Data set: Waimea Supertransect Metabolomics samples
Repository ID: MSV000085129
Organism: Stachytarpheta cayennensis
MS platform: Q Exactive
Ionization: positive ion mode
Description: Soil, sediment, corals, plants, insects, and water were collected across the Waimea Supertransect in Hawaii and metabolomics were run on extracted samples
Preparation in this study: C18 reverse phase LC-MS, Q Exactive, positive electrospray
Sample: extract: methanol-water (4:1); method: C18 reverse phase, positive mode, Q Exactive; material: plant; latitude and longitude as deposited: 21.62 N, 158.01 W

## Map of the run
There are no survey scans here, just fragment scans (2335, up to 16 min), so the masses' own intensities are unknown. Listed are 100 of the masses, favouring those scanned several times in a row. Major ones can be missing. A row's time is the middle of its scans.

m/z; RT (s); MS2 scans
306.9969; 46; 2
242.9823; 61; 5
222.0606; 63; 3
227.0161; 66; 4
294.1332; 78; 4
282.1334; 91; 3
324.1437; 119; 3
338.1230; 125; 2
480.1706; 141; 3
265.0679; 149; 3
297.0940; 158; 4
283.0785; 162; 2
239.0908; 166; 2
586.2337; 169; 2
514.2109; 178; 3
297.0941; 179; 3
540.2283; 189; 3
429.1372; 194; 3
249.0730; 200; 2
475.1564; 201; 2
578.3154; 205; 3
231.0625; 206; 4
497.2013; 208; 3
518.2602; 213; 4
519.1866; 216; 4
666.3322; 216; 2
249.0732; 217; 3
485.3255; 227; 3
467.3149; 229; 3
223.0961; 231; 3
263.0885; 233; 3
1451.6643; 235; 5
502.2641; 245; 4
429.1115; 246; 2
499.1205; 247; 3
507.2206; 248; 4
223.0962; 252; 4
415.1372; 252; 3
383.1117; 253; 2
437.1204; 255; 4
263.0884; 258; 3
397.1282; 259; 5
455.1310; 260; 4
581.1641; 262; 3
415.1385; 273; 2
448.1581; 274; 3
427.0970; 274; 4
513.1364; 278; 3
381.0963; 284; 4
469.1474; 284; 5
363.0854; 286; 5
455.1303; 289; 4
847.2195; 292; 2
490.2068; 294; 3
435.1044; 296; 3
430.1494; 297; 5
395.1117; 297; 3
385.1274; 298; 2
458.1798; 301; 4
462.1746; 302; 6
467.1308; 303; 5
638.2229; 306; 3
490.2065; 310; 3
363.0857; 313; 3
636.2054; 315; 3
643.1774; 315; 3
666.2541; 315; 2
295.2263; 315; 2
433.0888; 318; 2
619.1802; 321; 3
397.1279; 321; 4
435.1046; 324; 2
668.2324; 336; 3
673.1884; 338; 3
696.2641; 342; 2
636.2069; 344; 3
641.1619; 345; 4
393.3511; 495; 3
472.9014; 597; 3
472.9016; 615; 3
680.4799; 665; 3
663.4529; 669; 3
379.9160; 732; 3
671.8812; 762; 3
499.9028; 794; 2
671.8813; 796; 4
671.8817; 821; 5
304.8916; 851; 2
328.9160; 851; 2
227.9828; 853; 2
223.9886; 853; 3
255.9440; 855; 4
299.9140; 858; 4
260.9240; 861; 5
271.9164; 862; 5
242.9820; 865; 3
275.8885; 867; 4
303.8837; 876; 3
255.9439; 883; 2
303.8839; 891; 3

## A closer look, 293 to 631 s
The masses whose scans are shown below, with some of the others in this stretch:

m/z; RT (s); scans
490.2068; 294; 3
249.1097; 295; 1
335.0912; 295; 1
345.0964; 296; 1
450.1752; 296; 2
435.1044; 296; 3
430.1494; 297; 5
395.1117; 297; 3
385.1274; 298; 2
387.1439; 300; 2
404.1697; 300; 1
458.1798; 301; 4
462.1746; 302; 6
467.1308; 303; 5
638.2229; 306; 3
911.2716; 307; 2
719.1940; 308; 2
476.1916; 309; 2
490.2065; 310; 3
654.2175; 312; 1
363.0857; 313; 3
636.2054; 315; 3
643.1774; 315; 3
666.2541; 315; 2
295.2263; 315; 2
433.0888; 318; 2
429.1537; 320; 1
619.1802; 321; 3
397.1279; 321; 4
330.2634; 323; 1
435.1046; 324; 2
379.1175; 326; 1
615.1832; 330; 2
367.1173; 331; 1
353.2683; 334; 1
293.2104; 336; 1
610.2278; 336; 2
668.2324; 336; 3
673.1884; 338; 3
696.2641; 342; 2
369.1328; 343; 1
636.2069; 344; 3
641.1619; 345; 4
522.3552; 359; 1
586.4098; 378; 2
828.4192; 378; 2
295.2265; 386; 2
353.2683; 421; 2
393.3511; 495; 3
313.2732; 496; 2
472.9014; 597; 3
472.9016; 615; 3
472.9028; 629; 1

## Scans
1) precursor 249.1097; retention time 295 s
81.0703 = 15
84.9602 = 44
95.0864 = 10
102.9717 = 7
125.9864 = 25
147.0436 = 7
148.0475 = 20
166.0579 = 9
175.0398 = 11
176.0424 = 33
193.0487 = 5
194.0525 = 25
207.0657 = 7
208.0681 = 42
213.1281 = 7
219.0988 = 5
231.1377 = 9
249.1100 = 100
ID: Best ion formula, uncertain: C12H18NaO4+. Another ion of the same compound would help confirm this. Much of the strong signal is not assigned to this ion.

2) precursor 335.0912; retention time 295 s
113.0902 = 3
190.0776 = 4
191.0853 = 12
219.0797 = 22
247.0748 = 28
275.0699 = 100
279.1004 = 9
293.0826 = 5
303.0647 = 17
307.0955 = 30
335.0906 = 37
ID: Ion formula C20H15O5+; adduct and structure open. Confidence 1.00.
Peak formulas, by exact mass:
- 191.0853 C15H11+
- 219.0797 C16H11O+
- 247.0748 C17H11O2+ (loss of C3H4O3)
- 275.0699 C18H11O3+ (loss of C2H4O2)
- 303.0647 C19H11O4+ (loss of CH4O)
- 335.0906 precursor

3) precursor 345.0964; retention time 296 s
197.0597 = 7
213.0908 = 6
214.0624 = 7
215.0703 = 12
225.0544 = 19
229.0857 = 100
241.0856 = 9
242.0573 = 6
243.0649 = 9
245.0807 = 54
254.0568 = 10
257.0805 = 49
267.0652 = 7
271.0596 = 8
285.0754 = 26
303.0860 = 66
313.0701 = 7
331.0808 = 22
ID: Likely formula C18H16O7 ([M+H]+, ion C18H17O7+). Confidence 0.90.
Ranked candidates for C18H16O7 [M+H]+:
- Trypacidin, COC(=O)C1=CC(=O)C=C(OC)C12Oc1cc(C)cc(OC)c1C2=O 10%
- COC(=O)C12Oc3cc(C)cc(O)c3C(=O)C1=CC=CC2OC(C)=O 5%
- COC(=O)c1c(O)cc2c(c1C)Oc1cc(OC)cc(C)c1C(=O)O2 (in silico) 3%
- something else 82%
Peak formulas, by exact mass:
- 197.0597 C13H9O2+
- 213.0908 C14H13O2+
- 215.0703 C13H11O3+
- 225.0544 C14H9O3+
- 229.0857 C14H13O3+
- 241.0856 C15H13O3+
- 243.0649 C14H11O4+
- 245.0807 C14H13O4+
- 257.0805 C15H13O4+ (loss of C3H4O3)
- 267.0652 C16H11O4+ (loss of C2H6O3)
- 271.0596 C15H11O5+ (loss of C3H6O2)
- 285.0754 C16H13O5+ (loss of C2H4O2)
- 303.0860 C16H15O6+ (loss of C2H2O)
- 313.0701 C17H13O6+ (loss of CH4O)
- 331.0808 C17H15O7+ (loss of CH2)

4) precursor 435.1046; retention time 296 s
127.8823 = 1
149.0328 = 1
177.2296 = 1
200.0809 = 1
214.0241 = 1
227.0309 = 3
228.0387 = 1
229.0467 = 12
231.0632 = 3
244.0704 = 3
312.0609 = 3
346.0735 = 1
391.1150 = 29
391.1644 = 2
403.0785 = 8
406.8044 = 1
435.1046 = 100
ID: Likely formula C22H20O8 ([M+Na]+, ion C22H20NaO8+). Confidence 0.86.
Peak formulas, by exact mass:
- 227.0309 C11H8NaO4+
- 229.0467 C11H10NaO4+
- 231.0632 C11H12NaO4+
- 244.0704 C12H13NaO4+•
- 312.0609 C15H13NaO6+•
- 391.1150 C21H20NaO6+ (loss of CO2)
- 403.0785 C21H16NaO7+ (loss of CH4O)
- 435.1046 precursor

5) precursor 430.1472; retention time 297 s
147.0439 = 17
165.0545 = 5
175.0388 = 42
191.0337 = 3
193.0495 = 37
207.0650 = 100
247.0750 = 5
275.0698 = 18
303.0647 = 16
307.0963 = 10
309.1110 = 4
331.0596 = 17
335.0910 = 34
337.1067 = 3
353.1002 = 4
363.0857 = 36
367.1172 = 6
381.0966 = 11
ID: Appears at about the same time as scan 4, and together they fit one molecule, C22H20O8, as [M+Na]+ there and [M+NH4]+ here. So this ion is probably C22H24NO8+.
Peak formulas, by exact mass:
- 147.0439 C9H7O2+
- 165.0545 C9H9O3+
- 175.0388 C10H7O3+
- 193.0495 C10H9O4+
- 207.0650 C11H11O4+
- 247.0750 C17H11O2+
- 303.0647 C19H11O4+
- 307.0963 C19H15O4+
- 331.0596 C20H11O5+
- 335.0910 C20H15O5+
- 363.0857 C21H15O6+
- 367.1172 C21H19O6+ (loss of CH5NO2)
- 381.0966 C21H17O7+

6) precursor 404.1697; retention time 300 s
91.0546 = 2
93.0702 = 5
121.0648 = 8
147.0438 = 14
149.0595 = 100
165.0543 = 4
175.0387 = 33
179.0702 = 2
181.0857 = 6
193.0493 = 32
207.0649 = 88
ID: Ion formula C21H26NO7+; adduct and structure open. Confidence 0.99.
Peak formulas, by exact mass:
- 93.0702 C7H9+
- 121.0648 C8H9O+
- 147.0438 C9H7O2+
- 149.0595 C9H9O2+
- 175.0387 C10H7O3+
- 181.0857 C10H13O3+
- 193.0493 C10H9O4+
- 207.0649 C11H11O4+

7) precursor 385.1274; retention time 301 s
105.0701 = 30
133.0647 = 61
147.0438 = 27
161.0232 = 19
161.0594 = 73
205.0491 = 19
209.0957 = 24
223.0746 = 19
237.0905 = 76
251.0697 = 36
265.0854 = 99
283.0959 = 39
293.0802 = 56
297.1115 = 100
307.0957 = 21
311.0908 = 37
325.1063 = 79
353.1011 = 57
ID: Ion formula C21H21O7+; adduct and structure open. Confidence 0.99.
Peak formulas, by exact mass:
- 105.0701 C8H9+
- 133.0647 C9H9O+
- 147.0438 C9H7O2+
- 161.0232 C9H5O3+
- 161.0594 C10H9O2+
- 205.0491 C11H9O4+
- 209.0957 C15H13O+
- 223.0746 C15H11O2+
- 237.0905 C16H13O2+
- 251.0697 C16H11O3+
- 265.0854 C17H13O3+
- 283.0959 C17H15O4+
- 293.0802 C18H13O4+ (loss of C3H8O3)
- 297.1115 C18H17O4+ (loss of C3H4O3)
- 311.0908 C18H15O5+ (loss of C3H6O2)

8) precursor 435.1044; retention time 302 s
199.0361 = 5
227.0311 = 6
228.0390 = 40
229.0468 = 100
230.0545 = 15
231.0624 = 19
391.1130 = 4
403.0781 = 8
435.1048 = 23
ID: Ion formula C22H20NaO8+; adduct and structure open. Confidence 0.95.
Peak formulas, by exact mass:
- 199.0361 C10H8NaO3+
- 227.0311 C11H8NaO4+
- 228.0390 C11H9NaO4+•
- 229.0468 C11H10NaO4+
- 230.0545 C11H11NaO4+•
- 231.0624 C11H12NaO4+
- 403.0781 C21H16NaO7+ (loss of CH4O)
- 435.1048 precursor

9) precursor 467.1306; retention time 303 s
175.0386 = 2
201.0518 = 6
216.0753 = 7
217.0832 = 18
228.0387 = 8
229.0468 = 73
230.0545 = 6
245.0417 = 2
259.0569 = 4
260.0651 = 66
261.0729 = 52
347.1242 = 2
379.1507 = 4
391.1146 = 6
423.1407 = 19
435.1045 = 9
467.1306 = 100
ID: Likely formula C23H24O9 ([M+Na]+, ion C23H24NaO9+). Confidence 0.98.
Peak formulas, by exact mass:
- 201.0518 C10H10NaO3+
- 217.0832 C11H14NaO3+
- 228.0387 C11H9NaO4+•
- 229.0468 C11H10NaO4+
- 259.0569 C12H12NaO5+
- 260.0651 C12H13NaO5+•
- 261.0729 C12H14NaO5+
- 391.1146 C21H20NaO6+ (loss of C2H4O3)
- 423.1407 C22H24NaO7+ (loss of CO2)
- 435.1045 C22H20NaO8+ (loss of CH4O)
- 467.1306 precursor

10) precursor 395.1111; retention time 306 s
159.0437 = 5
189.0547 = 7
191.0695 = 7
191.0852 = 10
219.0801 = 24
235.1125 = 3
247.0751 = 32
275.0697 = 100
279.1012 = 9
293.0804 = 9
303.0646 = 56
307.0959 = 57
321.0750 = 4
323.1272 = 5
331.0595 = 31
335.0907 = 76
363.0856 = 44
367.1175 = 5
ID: Ion formula C22H19O7+; adduct and structure open. Confidence 0.94.
Peak formulas, by exact mass:
- 159.0437 C10H7O2+
- 189.0547 C11H9O3+
- 191.0695 C11H11O3+
- 191.0852 C15H11+
- 219.0801 C16H11O+
- 247.0751 C17H11O2+
- 275.0697 C18H11O3+
- 279.1012 C18H15O3+
- 293.0804 C18H13O4+
- 303.0646 C19H11O4+ (loss of C3H8O3)
- 307.0959 C19H15O4+ (loss of C3H4O3)
- 323.1272 C20H19O4+ (loss of C2O3)
- 331.0595 C20H11O5+
- 335.0907 C20H15O5+ (loss of C2H4O2)
- 363.0856 C21H15O6+ (loss of CH4O)
- 367.1175 C21H19O6+ (loss of CO)

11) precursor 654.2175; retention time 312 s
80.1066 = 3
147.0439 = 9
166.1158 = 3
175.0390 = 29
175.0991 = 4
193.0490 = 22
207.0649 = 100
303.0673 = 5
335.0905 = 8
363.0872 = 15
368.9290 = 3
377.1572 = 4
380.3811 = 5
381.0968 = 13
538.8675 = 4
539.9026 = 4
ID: Likely formula C33H32O13 ([M+NH4]+, ion C33H36NO13+). Confidence 0.92.
Peak formulas, by exact mass:
- 147.0439 C9H7O2+
- 175.0390 C10H7O3+
- 193.0490 C10H9O4+
- 207.0649 C11H11O4+
- 363.0872 C21H15O6+
- 381.0968 C21H17O7+

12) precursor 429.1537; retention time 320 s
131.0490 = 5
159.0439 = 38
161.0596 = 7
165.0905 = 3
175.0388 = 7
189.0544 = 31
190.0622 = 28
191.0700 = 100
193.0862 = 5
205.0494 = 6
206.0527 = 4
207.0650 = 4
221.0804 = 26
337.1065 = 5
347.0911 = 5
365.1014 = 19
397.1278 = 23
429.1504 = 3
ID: Likely formula C23H24O8 ([M+H]+, ion C23H25O8+). Confidence 0.88.
Ranked candidates for C23H24O8 [M+H]+:
- COC(=O)C=Cc1ccc(OCOc2ccc(C=CC(=O)OC)cc2OC)c(OC)c1 18%
- COC(=O)C=Cc1cc(OC)c2c(c1)C(C(=O)OC)C(c1ccc(OC)c(OC)c1)O2 7%
- something else 75%
Peak formulas, by exact mass:
- 131.0490 C9H7O+
- 159.0439 C10H7O2+
- 161.0596 C10H9O2+
- 175.0388 C10H7O3+
- 189.0544 C11H9O3+
- 190.0622 C11H10O3+•
- 191.0700 C11H11O3+
- 193.0862 C11H13O3+
- 205.0494 C11H9O4+
- 207.0650 C11H11O4+
- 221.0804 C12H13O4+
- 337.1065 C20H17O5+ (loss of C3H8O3)
- 347.0911 C21H15O5+
- 365.1014 C21H17O6+
- 397.1278 C22H21O7+ (loss of CH4O)
- 429.1504 precursor

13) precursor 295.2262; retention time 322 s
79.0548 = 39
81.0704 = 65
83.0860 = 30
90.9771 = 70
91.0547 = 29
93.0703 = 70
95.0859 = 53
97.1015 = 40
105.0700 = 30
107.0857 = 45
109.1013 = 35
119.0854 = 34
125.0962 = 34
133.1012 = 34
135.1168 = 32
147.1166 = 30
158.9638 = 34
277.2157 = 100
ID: Ion formula C18H31O3+; adduct and structure open. Confidence 1.00.
Peak formulas, by exact mass:
- 79.0548 C6H7+
- 81.0704 C6H9+
- 83.0860 C6H11+
- 91.0547 C7H7+
- 93.0703 C7H9+
- 95.0859 C7H11+
- 97.1015 C7H13+
- 105.0700 C8H9+
- 107.0857 C8H11+
- 109.1013 C8H13+
- 119.0854 C9H11+
- 125.0962 C8H13O+
- 133.1012 C10H13+
- 135.1168 C10H15+
- 147.1166 C11H15+
- 277.2157 C18H29O2+ (loss of H2O)

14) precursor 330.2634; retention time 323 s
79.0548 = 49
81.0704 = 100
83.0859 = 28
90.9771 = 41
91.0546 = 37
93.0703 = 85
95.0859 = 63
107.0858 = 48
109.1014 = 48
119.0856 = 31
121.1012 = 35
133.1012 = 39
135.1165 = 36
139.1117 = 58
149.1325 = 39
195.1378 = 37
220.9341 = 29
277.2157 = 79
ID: Likely formula C18H32O4 ([M+NH4]+, ion C18H36NO4+). Confidence 0.94.
Peak formulas, by exact mass:
- 79.0548 C6H7+
- 81.0704 C6H9+
- 83.0859 C6H11+
- 91.0546 C7H7+
- 93.0703 C7H9+
- 95.0859 C7H11+
- 107.0858 C8H11+
- 109.1014 C8H13+
- 119.0856 C9H11+
- 121.1012 C9H13+
- 133.1012 C10H13+
- 135.1165 C10H15+
- 139.1117 C9H15O+
- 149.1325 C11H17+
- 277.2157 C18H29O2+ (loss of 2 H2O + NH3)

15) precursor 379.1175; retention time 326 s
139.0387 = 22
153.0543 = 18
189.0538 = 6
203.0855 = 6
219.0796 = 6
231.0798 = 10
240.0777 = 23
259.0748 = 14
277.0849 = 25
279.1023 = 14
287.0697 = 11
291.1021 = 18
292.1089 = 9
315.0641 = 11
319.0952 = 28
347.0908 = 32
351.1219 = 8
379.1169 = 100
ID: Ion formula C22H19O6+; adduct and structure open. Confidence 0.92.
Peak formulas, by exact mass:
- 139.0387 C7H7O3+
- 153.0543 C8H9O3+
- 189.0538 C11H9O3+
- 203.0855 C16H11+
- 231.0798 C17H11O+
- 240.0777 C15H12O3+•
- 259.0748 C18H11O2+
- 279.1023 C18H15O3+
- 287.0697 C19H11O3+ (loss of C3H8O3)
- 291.1021 C19H15O3+ (loss of C3H4O3)
- 292.1089 C19H16O3+•
- 347.0908 C21H15O5+ (loss of CH4O)
- 379.1169 precursor

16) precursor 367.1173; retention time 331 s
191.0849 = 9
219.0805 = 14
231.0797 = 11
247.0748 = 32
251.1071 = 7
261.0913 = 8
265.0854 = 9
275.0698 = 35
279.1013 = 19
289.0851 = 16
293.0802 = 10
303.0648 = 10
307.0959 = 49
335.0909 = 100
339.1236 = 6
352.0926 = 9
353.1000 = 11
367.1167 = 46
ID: Ion formula C21H19O6+; adduct and structure open. Confidence 1.00.
Peak formulas, by exact mass:
- 191.0849 C15H11+
- 219.0805 C16H11O+
- 231.0797 C17H11O+
- 247.0748 C17H11O2+
- 251.1071 C17H15O2+
- 261.0913 C18H13O2+
- 265.0854 C17H13O3+
- 275.0698 C18H11O3+ (loss of C3H8O3)
- 279.1013 C18H15O3+ (loss of C3H4O3)
- 293.0802 C18H13O4+ (loss of C3H6O2)
- 303.0648 C19H11O4+
- 307.0959 C19H15O4+ (loss of C2H4O2)
- 335.0909 C20H15O5+ (loss of CH4O)
- 339.1236 C20H19O5+ (loss of CO)
- 367.1167 precursor

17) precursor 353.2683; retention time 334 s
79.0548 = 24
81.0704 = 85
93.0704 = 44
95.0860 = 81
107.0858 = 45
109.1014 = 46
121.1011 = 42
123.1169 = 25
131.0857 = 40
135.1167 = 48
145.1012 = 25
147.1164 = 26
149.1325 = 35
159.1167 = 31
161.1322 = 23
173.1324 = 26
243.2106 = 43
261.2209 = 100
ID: Lipid MG 18:3 (C21H36O4, [M+H]+); chains and positions are not fixed. Confidence 0.93.
Peak formulas, by exact mass:
- 79.0548 C6H7+
- 81.0704 C6H9+
- 93.0704 C7H9+
- 95.0860 C7H11+
- 107.0858 C8H11+
- 109.1014 C8H13+
- 121.1011 C9H13+
- 123.1169 C9H15+
- 131.0857 C10H11+
- 135.1167 C10H15+
- 145.1012 C11H13+
- 147.1164 C11H15+
- 149.1325 C11H17+
- 159.1167 C12H15+
- 161.1322 C12H17+
- 173.1324 C13H17+
- 243.2106 C18H27+
- 261.2209 C18H29O+ (loss of C3H8O3)

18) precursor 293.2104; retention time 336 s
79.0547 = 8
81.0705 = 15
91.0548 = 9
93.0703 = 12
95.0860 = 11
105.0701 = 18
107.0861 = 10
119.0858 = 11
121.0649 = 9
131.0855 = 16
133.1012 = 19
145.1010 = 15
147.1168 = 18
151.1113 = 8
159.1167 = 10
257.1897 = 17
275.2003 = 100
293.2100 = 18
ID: Likely formula C18H28O3 ([M+H]+, ion C18H29O3+). Confidence 0.83.
Ranked candidates for C18H28O3 [M+H]+:
- 10-OPDA, CCC=CCC1C=CC(=O)C1CCCCCCCC(=O)O 8%
- 8-[3-oxo-2-[(E)-pent-2-enyl]cyclopenten-1-yl]octanoic acid, CCC=CCC1=C(CCCCCCCC(=O)O)CCC1=O 8%
- something else 84%
Peak formulas, by exact mass:
- 79.0547 C6H7+
- 81.0705 C6H9+
- 91.0548 C7H7+
- 93.0703 C7H9+
- 95.0860 C7H11+
- 105.0701 C8H9+
- 107.0861 C8H11+
- 119.0858 C9H11+
- 121.0649 C8H9O+
- 131.0855 C10H11+
- 133.1012 C10H13+
- 145.1010 C11H13+
- 147.1168 C11H15+
- 151.1113 C10H15O+
- 159.1167 C12H15+
- 257.1897 C18H25O+ (loss of 2 H2O)
- 275.2003 C18H27O2+ (loss of H2O)
- 293.2100 precursor

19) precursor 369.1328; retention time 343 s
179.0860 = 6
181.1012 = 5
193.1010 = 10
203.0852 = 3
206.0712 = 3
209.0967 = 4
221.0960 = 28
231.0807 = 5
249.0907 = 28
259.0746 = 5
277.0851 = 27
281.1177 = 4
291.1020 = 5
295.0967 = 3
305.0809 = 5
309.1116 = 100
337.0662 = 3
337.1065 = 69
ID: Likely formula C21H20O6 ([M+H]+, ion C21H21O6+). Confidence 0.76.
Peak formulas, by exact mass:
- 179.0860 C14H11+
- 181.1012 C14H13+
- 193.1010 C15H13+
- 221.0960 C16H13O+
- 231.0807 C17H11O+
- 249.0907 C17H13O2+
- 259.0746 C18H11O2+
- 291.1020 C19H15O3+ (loss of C2H6O3)
- 305.0809 C19H13O4+
- 309.1116 C19H17O4+ (loss of C2H4O2)
- 337.1065 C20H17O5+ (loss of CH4O)

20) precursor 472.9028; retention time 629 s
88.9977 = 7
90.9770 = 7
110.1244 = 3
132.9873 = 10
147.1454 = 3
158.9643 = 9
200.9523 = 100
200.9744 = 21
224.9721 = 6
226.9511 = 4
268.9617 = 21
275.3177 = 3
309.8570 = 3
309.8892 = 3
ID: Likely inorganic or metal-containing ion. Confidence 0.80.

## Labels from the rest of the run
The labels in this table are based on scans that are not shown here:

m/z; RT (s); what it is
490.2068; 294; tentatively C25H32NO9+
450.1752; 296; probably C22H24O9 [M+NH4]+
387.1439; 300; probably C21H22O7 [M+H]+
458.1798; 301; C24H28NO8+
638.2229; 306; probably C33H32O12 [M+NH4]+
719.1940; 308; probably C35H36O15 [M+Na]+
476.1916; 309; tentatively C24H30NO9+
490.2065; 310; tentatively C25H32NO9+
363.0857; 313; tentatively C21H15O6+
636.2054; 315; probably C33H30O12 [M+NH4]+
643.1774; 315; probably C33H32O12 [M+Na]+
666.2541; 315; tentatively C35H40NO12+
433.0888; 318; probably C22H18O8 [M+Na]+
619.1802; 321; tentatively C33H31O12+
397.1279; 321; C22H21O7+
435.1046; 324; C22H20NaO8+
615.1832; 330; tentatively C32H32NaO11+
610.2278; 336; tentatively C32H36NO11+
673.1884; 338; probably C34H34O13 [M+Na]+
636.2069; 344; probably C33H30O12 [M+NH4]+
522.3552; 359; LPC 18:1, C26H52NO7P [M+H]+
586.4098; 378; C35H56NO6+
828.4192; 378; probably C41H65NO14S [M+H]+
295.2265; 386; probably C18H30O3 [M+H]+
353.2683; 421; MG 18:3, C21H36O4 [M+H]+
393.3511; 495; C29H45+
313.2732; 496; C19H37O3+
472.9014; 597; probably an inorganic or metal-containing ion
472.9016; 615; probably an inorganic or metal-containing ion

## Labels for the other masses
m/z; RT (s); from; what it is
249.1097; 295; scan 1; tentatively C12H18NaO4+ (the spectrum may be mixed)
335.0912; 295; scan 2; C20H15O5+
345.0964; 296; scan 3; probably C18H16O7 [M+H]+
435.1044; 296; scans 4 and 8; probably C22H20O8 [M+Na]+
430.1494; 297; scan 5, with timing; probably [M+NH4]+ of the molecule that gives 435.1044 (C22H20O8)
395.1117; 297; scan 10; C22H19O7+
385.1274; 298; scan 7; C21H21O7+
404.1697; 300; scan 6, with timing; probably [M+NH4]+ of the molecule that gives 387.1439 (C21H22O7)
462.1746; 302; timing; probably [M+NH4]+ of the molecule that gives 467.1308 (C23H24O9)
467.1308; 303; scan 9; probably C23H24O9 [M+Na]+
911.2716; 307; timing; probably [2M+Na]+ of the molecule that gives 467.1308 (C23H24O9)
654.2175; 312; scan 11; probably C33H32O13 [M+NH4]+
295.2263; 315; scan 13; C18H31O3+
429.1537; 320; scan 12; probably C23H24O8 [M+H]+
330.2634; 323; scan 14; probably C18H32O4 [M+NH4]+
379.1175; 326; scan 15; C22H19O6+
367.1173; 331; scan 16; C21H19O6+
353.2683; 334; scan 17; MG 18:3, C21H36O4 [M+H]+
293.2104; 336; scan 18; probably C18H28O3 [M+H]+
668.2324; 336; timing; probably [M+NH4]+ of the molecule that gives 673.1884 (C34H34O13)
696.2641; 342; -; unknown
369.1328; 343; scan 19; probably C21H20O6 [M+H]+
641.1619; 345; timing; probably [M+Na]+ of the molecule that gives 636.2069 (C33H30O12)
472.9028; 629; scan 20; probably an inorganic or metal-containing ion

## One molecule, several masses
- At 296 s, 2 masses probably come from one molecule, C22H20O8: 435.1044 [M+Na]+ and 430.1494 [M+NH4]+.
- At 300 s, 2 masses probably come from one molecule, C21H22O7: 387.1439 [M+H]+ and 404.1697 [M+NH4]+.
- At 303 s, 3 masses probably come from one molecule, C23H24O9: 467.1308 [M+Na]+, 462.1746 [M+NH4]+ and 911.2716 [2M+Na]+.
- At 338 s, 2 masses probably come from one molecule, C34H34O13: 673.1884 [M+Na]+ and 668.2324 [M+NH4]+.
- At 344 s, 2 masses probably come from one molecule, C33H30O12: 636.2069 [M+NH4]+ and 641.1619 [M+Na]+.